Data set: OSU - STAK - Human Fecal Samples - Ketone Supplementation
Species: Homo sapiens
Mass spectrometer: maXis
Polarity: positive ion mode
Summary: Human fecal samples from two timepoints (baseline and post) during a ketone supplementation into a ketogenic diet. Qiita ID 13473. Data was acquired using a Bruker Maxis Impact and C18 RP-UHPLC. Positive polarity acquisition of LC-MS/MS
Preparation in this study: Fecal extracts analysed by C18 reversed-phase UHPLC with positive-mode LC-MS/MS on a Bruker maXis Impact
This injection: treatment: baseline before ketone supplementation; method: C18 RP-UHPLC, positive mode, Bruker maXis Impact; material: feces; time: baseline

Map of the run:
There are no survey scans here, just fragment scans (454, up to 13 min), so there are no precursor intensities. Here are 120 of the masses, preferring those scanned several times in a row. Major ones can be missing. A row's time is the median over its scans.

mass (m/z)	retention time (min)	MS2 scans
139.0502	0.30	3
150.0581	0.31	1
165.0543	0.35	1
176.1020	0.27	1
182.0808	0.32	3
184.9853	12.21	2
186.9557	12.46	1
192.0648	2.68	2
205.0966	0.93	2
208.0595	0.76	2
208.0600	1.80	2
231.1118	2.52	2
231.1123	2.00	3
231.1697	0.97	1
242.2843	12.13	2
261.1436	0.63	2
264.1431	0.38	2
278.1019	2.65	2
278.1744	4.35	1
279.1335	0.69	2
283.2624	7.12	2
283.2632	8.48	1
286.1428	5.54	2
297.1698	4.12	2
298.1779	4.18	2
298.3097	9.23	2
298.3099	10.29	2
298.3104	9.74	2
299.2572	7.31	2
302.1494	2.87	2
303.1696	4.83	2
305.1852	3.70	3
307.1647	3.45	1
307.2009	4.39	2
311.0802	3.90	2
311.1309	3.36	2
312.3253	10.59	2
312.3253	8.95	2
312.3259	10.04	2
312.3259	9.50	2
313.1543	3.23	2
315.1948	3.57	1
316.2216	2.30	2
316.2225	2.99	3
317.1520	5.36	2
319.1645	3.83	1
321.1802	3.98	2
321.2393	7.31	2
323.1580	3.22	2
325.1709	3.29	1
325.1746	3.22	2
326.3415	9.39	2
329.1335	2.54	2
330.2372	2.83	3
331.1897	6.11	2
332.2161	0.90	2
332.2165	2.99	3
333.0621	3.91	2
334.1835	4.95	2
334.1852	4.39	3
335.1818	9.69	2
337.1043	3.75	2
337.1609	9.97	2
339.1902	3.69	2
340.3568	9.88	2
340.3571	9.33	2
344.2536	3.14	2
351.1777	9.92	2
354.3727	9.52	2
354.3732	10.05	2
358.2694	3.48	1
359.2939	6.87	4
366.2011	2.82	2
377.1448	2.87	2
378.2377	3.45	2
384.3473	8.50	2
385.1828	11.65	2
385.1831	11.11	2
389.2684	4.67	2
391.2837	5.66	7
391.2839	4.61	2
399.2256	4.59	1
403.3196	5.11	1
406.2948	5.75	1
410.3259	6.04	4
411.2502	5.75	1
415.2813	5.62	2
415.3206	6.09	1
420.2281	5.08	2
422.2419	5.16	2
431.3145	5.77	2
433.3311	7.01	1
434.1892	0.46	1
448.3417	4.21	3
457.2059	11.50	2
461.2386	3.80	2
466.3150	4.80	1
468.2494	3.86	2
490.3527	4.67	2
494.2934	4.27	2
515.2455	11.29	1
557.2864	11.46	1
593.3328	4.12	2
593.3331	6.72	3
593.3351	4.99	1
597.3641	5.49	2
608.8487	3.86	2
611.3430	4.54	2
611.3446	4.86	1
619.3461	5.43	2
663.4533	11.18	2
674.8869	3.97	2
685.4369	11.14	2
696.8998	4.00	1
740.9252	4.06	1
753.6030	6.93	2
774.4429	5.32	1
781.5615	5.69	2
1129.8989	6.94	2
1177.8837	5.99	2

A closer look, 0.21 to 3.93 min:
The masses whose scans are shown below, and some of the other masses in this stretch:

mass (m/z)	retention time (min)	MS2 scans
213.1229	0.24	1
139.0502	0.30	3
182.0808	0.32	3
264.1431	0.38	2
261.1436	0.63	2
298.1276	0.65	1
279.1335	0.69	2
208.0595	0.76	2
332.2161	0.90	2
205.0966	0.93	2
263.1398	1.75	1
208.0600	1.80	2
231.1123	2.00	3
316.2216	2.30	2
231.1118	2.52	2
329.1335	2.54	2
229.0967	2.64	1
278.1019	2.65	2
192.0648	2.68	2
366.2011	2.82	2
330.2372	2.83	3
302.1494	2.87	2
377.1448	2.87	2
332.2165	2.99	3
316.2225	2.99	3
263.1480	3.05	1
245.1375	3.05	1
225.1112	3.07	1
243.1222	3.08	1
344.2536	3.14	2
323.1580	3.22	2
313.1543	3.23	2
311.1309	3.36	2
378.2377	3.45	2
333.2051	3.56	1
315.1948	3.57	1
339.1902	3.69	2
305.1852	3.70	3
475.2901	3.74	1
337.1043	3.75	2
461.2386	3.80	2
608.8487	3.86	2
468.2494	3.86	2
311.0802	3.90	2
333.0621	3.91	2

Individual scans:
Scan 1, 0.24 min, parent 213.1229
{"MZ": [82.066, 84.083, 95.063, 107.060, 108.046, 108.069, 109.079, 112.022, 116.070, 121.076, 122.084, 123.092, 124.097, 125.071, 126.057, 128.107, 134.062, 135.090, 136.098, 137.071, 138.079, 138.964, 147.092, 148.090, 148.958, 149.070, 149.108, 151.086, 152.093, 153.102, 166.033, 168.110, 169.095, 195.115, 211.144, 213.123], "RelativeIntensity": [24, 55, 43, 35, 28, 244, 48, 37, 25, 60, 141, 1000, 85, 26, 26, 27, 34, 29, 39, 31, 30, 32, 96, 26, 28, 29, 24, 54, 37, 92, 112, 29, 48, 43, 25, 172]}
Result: Likely formula C10H16N2O3 ([M+H]+, ion C10H17N2O3+).
Annotated peaks: 108.069 = C6H8N2+•; 121.076 = C7H9N2+ (loss of C3H8O3); 122.084 = C7H10N2+•; 123.092 = C7H11N2+ (loss of C3H6O3); 147.092 = C9H11N2+; 151.086 = C8H11N2O+ (loss of C2H6O2); 153.102 = C8H13N2O+ (loss of C2H4O2); 213.123 = C10H17N2O3+ (precursor)

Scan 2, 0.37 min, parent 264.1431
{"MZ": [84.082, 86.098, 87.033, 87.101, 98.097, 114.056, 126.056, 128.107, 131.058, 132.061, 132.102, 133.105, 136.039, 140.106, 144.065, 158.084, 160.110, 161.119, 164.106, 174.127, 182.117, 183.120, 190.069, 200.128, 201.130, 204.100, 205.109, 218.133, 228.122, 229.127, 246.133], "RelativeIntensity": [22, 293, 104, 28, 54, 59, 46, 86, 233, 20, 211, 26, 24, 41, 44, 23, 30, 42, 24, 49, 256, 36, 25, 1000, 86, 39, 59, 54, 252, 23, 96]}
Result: Level 3: related to the [M+H]+ ion of a known compound, CC(C)(C)C(N)C(=O)OCC(=O)C(O)C(O)C(O)CO, with -CH2O (-30.0106 Da). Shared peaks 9, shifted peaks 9. So [M+H]+ of C11H21NO6. Treat the relationship as a lead only.
Annotated peaks: 84.082 = C5H10N+; 98.097 = C6H12N+; 126.056 = C6H8NO2+; 128.107 = C7H14NO+; 132.102 = C6H14NO2+; 140.106 = C8H14NO+; 182.117 = C10H16NO2+; 200.128 = C10H18NO3+ (loss of CH2O2 + H2O); 228.122 = C11H18NO4+ (loss of 2 H2O); 246.133 = C11H20NO5+ (loss of H2O)

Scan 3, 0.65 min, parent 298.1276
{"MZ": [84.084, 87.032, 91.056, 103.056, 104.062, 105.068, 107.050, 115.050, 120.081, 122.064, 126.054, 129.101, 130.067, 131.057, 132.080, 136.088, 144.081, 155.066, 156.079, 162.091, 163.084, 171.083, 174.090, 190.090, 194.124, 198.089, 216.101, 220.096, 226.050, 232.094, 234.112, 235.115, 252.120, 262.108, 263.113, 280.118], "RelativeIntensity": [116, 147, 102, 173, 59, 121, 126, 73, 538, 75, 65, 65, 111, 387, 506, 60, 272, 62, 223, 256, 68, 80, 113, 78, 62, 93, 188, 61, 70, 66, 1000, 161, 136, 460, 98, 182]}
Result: Likely formula C14H19NO6 ([M+H]+, ion C14H20NO6+).
Annotated peaks: 120.081 = C8H10N+; 132.080 = C9H10N+; 144.081 = C10H10N+; 162.091 = C10H12NO+; 216.101 = C13H14NO2+; 220.096 = C12H14NO3+ (loss of C2H6O3); 234.112 = C13H16NO3+ (loss of CH2O2 + H2O); 262.108 = C14H16NO4+ (loss of 2 H2O); 280.118 = C14H18NO5+ (loss of H2O)
Possible structures for C14H19NO6 [M+H]+ (probability): O=C(O)C(Cc1ccccc1)NCC1(O)OCC(O)C1O: 28%; O=CC(NC(Cc1ccccc1)C(=O)O)C(O)C(O)CO (in silico): 5%; O=C(O)C(Cc1ccccc1)N=CC(O)C(O)C(O)CO (in silico): 3%; not listed: 64%

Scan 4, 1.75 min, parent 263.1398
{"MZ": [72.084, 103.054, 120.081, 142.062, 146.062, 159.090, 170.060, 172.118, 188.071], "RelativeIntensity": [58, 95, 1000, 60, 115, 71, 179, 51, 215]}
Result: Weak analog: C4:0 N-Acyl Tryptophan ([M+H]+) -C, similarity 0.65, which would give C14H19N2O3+. Small ions: 120.081 C8H10N+, 103.054 C8H7+. Often a marker: 120.081 (phenylalanine immonium); isomers are possible.

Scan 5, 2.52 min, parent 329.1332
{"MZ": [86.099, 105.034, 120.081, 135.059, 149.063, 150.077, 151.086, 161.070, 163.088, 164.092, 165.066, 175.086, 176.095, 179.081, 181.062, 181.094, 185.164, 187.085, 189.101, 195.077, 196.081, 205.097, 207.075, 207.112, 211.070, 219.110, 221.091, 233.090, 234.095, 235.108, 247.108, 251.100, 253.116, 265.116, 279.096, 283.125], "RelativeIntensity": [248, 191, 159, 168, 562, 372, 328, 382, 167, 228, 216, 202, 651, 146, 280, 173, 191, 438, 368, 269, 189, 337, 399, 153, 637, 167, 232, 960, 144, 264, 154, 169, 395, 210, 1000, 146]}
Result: Likely formula C14H20N2O7 ([M+H]+, ion C14H21N2O7+).
Annotated peaks: 105.034 = C7H5O+; 120.081 = C8H10N+; 151.086 = C8H11N2O+; 164.092 = C6H14NO4+; 165.066 = C8H9N2O2+; 175.086 = C10H11N2O+; 176.095 = C10H12N2O+•; 179.081 = C9H11N2O2+; 195.077 = C9H11N2O3+; 196.081 = C6H14NO6+; 205.097 = C11H13N2O2+; 207.112 = C11H15N2O2+; 211.070 = C9H11N2O4+; 221.091 = C11H13N2O3+; 235.108 = C12H15N2O3+ (loss of C2H6O4); 247.108 = C13H15N2O3+; 279.096 = C13H15N2O5+
Possible structures for C14H20N2O7 [M+H]+ (probability): CC=C(NC1=C(OC)C(=NCC(=O)O)CC(O)(CO)C1)C(=O)O: 21%; COC1=C(NC(C(=O)O)C(C)O)C=C(CO)CC1=NCC(=O)O (in silico): 7%; not listed: 72%

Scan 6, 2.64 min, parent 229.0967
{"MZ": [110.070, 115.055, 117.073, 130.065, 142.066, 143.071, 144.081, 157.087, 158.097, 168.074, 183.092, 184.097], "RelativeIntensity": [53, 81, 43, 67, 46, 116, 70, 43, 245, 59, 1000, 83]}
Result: [M+H]+ of C13H12N2O2; best candidate, uncertain: CC1=NC(C(=O)O)Cc2c1[nH]c1ccccc21.
Annotated peaks: 115.055 = C9H7+; 130.065 = C9H8N+ (loss of C4H5NO2); 144.081 = C10H10N+ (loss of C3H3NO2); 158.097 = C11H12N+ (loss of C2HNO2); 183.092 = C12H11N2+ (loss of CH2O2)
Possible structures for C13H12N2O2 [M+H]+ (probability): CC1=NC(C(=O)O)Cc2c1[nH]c1ccccc21: 69%; not listed: 31%

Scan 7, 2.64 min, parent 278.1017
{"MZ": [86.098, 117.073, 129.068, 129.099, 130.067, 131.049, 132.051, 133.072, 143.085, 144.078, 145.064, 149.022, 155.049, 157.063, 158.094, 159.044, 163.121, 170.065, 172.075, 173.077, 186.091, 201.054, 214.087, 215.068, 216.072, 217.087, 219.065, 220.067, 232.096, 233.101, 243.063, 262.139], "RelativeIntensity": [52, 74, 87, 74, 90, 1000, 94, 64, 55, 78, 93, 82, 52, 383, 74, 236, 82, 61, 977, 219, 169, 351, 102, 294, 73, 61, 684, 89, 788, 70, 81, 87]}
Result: Composition C14H16NO5+; not identified further.
Annotated peaks: 131.049 = C9H7O+; 143.085 = C11H11+; 145.064 = C10H9O+; 149.022 = C8H5O3+; 155.049 = C11H7O+; 159.044 = C10H7O2+; 172.075 = C11H10NO+; 186.091 = C12H12NO+ (loss of C2H4O4); 201.054 = C12H9O3+ (loss of C2H7NO2); 219.065 = C12H11O4+ (loss of C2H5NO); 232.096 = C13H14NO3+ (loss of CH2O2)

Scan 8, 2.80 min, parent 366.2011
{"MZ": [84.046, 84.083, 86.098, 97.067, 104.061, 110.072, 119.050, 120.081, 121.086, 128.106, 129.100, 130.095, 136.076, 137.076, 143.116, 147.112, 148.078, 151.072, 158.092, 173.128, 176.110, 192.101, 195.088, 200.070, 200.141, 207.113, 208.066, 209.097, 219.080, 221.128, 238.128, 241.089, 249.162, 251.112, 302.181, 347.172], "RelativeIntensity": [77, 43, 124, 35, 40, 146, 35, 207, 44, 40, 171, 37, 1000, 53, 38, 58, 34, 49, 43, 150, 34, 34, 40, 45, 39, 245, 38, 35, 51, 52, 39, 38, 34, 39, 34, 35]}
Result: Likely formula C18H27N3O5 ([M+H]+, ion C18H28N3O5+).
Annotated peaks: 110.072 = C5H8N3+; 120.081 = C8H10N+; 136.076 = C8H10NO+; 151.072 = C4H11N2O4+; 158.092 = C6H12N3O2+; 173.128 = C8H17N2O2+; 200.070 = C12H10NO2+; 207.113 = C11H15N2O2+; 219.080 = C16H11O+; 221.128 = C12H17N2O2+

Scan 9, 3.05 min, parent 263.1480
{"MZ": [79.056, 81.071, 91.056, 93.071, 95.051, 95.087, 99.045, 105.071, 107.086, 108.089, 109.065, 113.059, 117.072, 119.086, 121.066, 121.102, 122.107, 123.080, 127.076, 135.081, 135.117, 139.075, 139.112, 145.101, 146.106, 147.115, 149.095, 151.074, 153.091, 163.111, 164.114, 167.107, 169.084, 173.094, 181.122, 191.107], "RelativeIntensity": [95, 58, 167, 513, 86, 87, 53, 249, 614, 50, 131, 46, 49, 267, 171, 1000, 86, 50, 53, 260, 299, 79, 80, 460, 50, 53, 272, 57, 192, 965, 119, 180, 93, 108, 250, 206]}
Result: Small ions: 145.101 C11H13+, 139.112 C9H15O+, 135.117 C10H15+, 135.081 C9H11O+, 109.065 C7H9O+, 107.086 C8H11+.

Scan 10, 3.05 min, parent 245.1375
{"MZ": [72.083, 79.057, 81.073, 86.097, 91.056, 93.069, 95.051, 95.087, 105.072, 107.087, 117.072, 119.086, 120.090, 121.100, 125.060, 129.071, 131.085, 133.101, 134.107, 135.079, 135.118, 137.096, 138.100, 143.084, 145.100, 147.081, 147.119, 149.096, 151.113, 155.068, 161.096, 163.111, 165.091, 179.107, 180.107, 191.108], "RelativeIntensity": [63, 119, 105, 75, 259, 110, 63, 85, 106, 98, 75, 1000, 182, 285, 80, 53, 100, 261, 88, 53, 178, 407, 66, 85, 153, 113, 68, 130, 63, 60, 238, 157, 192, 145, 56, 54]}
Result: Ion formula probably C12H21O5+.
Annotated peaks: 93.069 = C7H9+; 119.086 = C9H11+; 121.100 = C9H13+; 125.060 = C7H9O2+; 131.085 = C10H11+; 133.101 = C10H13+; 137.096 = C9H13O+; 145.100 = C11H13+; 147.081 = C10H11O+; 149.096 = C10H13O+; 161.096 = C11H13O+; 165.091 = C10H13O2+; 179.107 = C11H15O2+

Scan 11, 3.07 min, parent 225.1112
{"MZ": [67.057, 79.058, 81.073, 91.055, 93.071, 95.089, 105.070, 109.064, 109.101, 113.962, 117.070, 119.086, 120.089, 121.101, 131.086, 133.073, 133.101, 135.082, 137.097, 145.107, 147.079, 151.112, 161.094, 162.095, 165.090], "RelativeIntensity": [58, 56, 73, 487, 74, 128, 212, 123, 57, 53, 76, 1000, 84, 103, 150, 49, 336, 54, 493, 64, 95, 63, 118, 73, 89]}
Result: Composition C12H17O4+; not identified further. This ion alone may not settle the call.
Annotated peaks: 105.070 = C8H9+; 109.064 = C7H9O+; 109.101 = C8H13+; 117.070 = C9H9+; 119.086 = C9H11+; 121.101 = C9H13+; 131.086 = C10H11+ (loss of C2H6O4); 133.101 = C10H13+ (loss of C2H4O4); 137.097 = C9H13O+ (loss of C3H4O3); 151.112 = C10H15O+ (loss of C2H2O3); 165.090 = C10H13O2+ (loss of C2H4O2)

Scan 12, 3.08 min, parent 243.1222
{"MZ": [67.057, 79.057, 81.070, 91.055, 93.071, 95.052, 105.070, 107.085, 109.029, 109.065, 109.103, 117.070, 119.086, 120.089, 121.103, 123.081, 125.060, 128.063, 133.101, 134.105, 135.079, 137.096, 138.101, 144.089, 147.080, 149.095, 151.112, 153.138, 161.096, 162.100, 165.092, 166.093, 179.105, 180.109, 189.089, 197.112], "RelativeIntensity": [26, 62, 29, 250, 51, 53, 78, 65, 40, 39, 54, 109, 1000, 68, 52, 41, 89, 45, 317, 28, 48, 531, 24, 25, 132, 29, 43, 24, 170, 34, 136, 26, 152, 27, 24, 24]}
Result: Likely formula C12H18O5 ([M+H]+, ion C12H19O5+).
Annotated peaks: 105.070 = C8H9+; 107.085 = C8H11+; 117.070 = C9H9+; 119.086 = C9H11+; 123.081 = C8H11O+; 125.060 = C7H9O2+; 133.101 = C10H13+; 137.096 = C9H13O+; 147.080 = C10H11O+; 151.112 = C10H15O+ (loss of C2H4O4); 161.096 = C11H13O+; 165.092 = C10H13O2+ (loss of C2H6O3)

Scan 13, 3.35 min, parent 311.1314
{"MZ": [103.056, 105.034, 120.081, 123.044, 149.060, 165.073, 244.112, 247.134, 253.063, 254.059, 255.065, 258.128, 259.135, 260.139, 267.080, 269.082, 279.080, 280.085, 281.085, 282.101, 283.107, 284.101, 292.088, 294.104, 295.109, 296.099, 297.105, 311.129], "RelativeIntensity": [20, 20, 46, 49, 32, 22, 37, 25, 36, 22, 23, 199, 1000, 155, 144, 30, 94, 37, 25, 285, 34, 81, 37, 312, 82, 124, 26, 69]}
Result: [M+H]+ of C19H19ClN2, probably Desloratadine, Clc1ccc2c(c1)CCc1cccnc1C2=C1CCNCC1.
Annotated peaks: 120.081 = C8H10N+; 259.135 = C19H17N+•; 267.080 = C17H14ClN+•; 294.104 = C19H17ClN+ (loss of NH3); 311.129 = C19H20ClN2+ (precursor)
Possible structures for C19H19ClN2 [M+H]+ (probability): Desloratadine, Clc1ccc2c(c1)CCc1cccnc1C2=C1CCNCC1: 82%; Clc1ccc2c(c1)CCc1ccncc1C2=C1CCNCC1: 4%; not listed: 14%

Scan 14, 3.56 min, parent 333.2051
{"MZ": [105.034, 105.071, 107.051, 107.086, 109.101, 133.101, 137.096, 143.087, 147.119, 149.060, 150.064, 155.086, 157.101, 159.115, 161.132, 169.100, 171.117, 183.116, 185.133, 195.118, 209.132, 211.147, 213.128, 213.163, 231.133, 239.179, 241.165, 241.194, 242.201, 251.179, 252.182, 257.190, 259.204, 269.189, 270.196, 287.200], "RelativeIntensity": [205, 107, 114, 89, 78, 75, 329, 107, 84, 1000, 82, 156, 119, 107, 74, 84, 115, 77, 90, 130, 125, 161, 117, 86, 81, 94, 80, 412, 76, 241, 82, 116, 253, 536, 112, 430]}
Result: Likely formula C20H28O4 ([M+H]+, ion C20H29O4+). Class: Prenol lipids.
Annotated peaks: 105.034 = C7H5O+; 107.086 = C8H11+; 109.101 = C8H13+; 133.101 = C10H13+; 137.096 = C9H13O+; 149.060 = C9H9O2+; 155.086 = C12H11+; 157.101 = C12H13+; 161.132 = C12H17+; 169.100 = C13H13+; 171.117 = C13H15+; 183.116 = C14H15+; 185.133 = C14H17+; 213.128 = C15H17O+; 213.163 = C16H21+; 239.179 = C18H23+ (loss of C2H6O4); 241.194 = C18H25+ (loss of C2H4O4); 251.179 = C19H23+; 257.190 = C18H25O+ (loss of C2H4O3); 269.189 = C19H25O+ (loss of CH2O2 + H2O); 287.200 = C19H27O2+ (loss of CH2O2)

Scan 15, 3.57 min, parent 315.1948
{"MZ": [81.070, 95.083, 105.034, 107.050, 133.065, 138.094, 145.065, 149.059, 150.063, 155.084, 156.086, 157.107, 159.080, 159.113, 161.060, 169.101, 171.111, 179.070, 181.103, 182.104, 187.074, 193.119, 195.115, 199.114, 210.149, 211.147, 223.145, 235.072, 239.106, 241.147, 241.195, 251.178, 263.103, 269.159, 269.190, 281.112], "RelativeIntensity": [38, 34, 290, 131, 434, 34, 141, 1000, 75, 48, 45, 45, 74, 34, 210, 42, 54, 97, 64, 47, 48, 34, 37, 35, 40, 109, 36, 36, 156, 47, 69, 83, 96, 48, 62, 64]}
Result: Elutes with scan 14, and together they fit one molecule, C20H28O4, as [M+H]+ there and [M+H-H2O]+ here. That would make the ion C20H27O3+.
Annotated peaks: 107.050 = C7H7O+; 133.065 = C9H9O+; 145.065 = C10H9O+; 149.059 = C9H9O2+; 159.080 = C11H11O+; 161.060 = C10H9O2+; 169.101 = C13H13+; 179.070 = C10H11O3+; 241.195 = C18H25+ (loss of C2H2O3); 269.190 = C19H25O+ (loss of CH2O2)
Possible structures for C20H26O3 [M+H]+ (probability): COc1cc2c(ccc1=O)C1CCC3(C)C(O)CCC3C1CC2: 15%; Estradiol acetate, CC(=O)Oc1ccc2c(c1)CCC1C2CCC2(C)C(O)CCC12: 13%; COc1cc2c(ccc1=O)CCC1C2CCC2(C)C(O)CCC12: 5%; not listed: 67%

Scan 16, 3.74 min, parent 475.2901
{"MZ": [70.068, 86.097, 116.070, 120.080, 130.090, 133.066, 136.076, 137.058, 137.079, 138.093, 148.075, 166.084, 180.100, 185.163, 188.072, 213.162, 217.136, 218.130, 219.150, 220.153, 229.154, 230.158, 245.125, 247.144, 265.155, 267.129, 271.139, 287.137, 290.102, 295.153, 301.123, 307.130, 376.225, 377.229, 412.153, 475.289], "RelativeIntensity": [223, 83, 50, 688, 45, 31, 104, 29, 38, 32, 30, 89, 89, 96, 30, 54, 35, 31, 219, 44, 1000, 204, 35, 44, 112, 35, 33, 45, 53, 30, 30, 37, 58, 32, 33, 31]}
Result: Likely formula C25H38N4O5 ([M+H]+, ion C25H39N4O5+).
Annotated peaks: 86.097 = C5H12N+; 116.070 = C5H10NO2+; 120.080 = C8H10N+; 136.076 = C8H10NO+; 219.150 = C13H19N2O+; 229.154 = C11H21N2O3+; 247.144 = C14H19N2O2+; 265.155 = C14H21N2O3+; 290.102 = C15H16NO5+; 475.289 = C25H39N4O5+ (precursor)
Possible structures for C25H38N4O5 [M+H]+ (probability): CCC(C)C(NC(=O)C1CCCN1C(=O)C(Cc1ccccc1)NC(=O)C(N)C(C)C)C(=O)O (in silico): 12%; CC(C)CC(NC(=O)C1CCCN1C(=O)C(Cc1ccccc1)NC(=O)C(N)C(C)C)C(=O)O (in silico): 5%; not listed: 83%

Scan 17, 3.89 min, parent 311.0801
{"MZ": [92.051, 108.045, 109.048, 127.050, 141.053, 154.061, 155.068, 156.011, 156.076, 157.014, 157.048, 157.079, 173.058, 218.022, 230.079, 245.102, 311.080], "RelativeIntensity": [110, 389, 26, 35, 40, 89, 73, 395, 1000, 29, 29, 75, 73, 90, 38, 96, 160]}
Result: Composition C12H15N4O4S+; not identified further. Class: Benzene and substituted derivatives.
Annotated peaks: 108.045 = C6H6NO+; 154.061 = C6H8N3O2+; 156.011 = C6H6NO2S+; 156.076 = C6H10N3O2+; 218.022 = C6H8N3O4S+ (loss of C6H7N); 245.102 = C12H13N4O2+ (loss of H2O2S); 311.080 = C12H15N4O4S+ (precursor)

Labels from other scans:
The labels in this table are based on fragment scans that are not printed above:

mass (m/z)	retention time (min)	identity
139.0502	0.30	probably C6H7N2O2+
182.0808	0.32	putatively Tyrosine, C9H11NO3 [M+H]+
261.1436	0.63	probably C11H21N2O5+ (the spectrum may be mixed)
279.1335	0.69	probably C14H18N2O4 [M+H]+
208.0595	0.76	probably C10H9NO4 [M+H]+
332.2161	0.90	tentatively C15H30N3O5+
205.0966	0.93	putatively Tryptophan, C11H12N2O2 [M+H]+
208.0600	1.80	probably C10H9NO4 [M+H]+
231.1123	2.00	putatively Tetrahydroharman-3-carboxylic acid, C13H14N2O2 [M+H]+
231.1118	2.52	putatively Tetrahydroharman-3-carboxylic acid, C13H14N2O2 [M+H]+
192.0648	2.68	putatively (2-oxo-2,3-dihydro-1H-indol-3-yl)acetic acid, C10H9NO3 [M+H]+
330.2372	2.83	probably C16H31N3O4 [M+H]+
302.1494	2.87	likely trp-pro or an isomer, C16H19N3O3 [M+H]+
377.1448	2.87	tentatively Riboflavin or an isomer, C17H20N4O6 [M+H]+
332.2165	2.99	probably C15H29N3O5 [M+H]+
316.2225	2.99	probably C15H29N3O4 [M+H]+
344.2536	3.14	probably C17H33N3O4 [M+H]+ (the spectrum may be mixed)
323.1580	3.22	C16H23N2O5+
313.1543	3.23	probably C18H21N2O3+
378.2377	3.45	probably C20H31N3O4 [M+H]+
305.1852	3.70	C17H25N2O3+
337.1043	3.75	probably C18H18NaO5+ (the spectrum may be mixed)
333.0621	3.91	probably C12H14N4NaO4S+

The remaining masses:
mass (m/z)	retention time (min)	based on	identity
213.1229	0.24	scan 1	probably C10H16N2O3 [M+H]+
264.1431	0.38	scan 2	probably C11H21NO6 [M+H]+
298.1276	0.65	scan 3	probably C14H19NO6 [M+H]+
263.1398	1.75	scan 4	unknown
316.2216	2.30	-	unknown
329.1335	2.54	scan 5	probably C14H20N2O7 [M+H]+
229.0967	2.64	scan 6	tentatively CC1=NC(C(=O)O)Cc2c1[nH]c1ccccc21, C13H12N2O2 [M+H]+
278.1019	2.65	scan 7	C14H16NO5+
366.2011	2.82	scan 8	probably C18H27N3O5 [M+H]+
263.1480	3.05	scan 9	unknown
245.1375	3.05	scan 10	tentatively C12H21O5+
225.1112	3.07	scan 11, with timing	probably [M+H-H2O]+ of the molecule that gives 243.1222 (C12H18O5)
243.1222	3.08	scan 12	probably C12H18O5 [M+H]+
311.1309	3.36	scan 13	likely Desloratadine, C19H19ClN2 [M+H]+
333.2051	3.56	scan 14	probably C20H28O4 [M+H]+
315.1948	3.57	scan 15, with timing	probably [M+H-H2O]+ of the molecule that gives 333.2051 (C20H28O4)
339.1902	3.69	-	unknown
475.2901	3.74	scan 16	probably C25H38N4O5 [M+H]+
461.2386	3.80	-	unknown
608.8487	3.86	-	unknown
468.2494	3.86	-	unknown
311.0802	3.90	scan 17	C12H15N4O4S+

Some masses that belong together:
- At 3.08 min, 2 masses probably come from one molecule, C12H18O5: 243.1222 [M+H]+ and 225.1112 [M+H-H2O]+.
- At 3.56 min, 2 masses probably come from one molecule, C20H28O4: 333.2051 [M+H]+ and 315.1948 [M+H-H2O]+.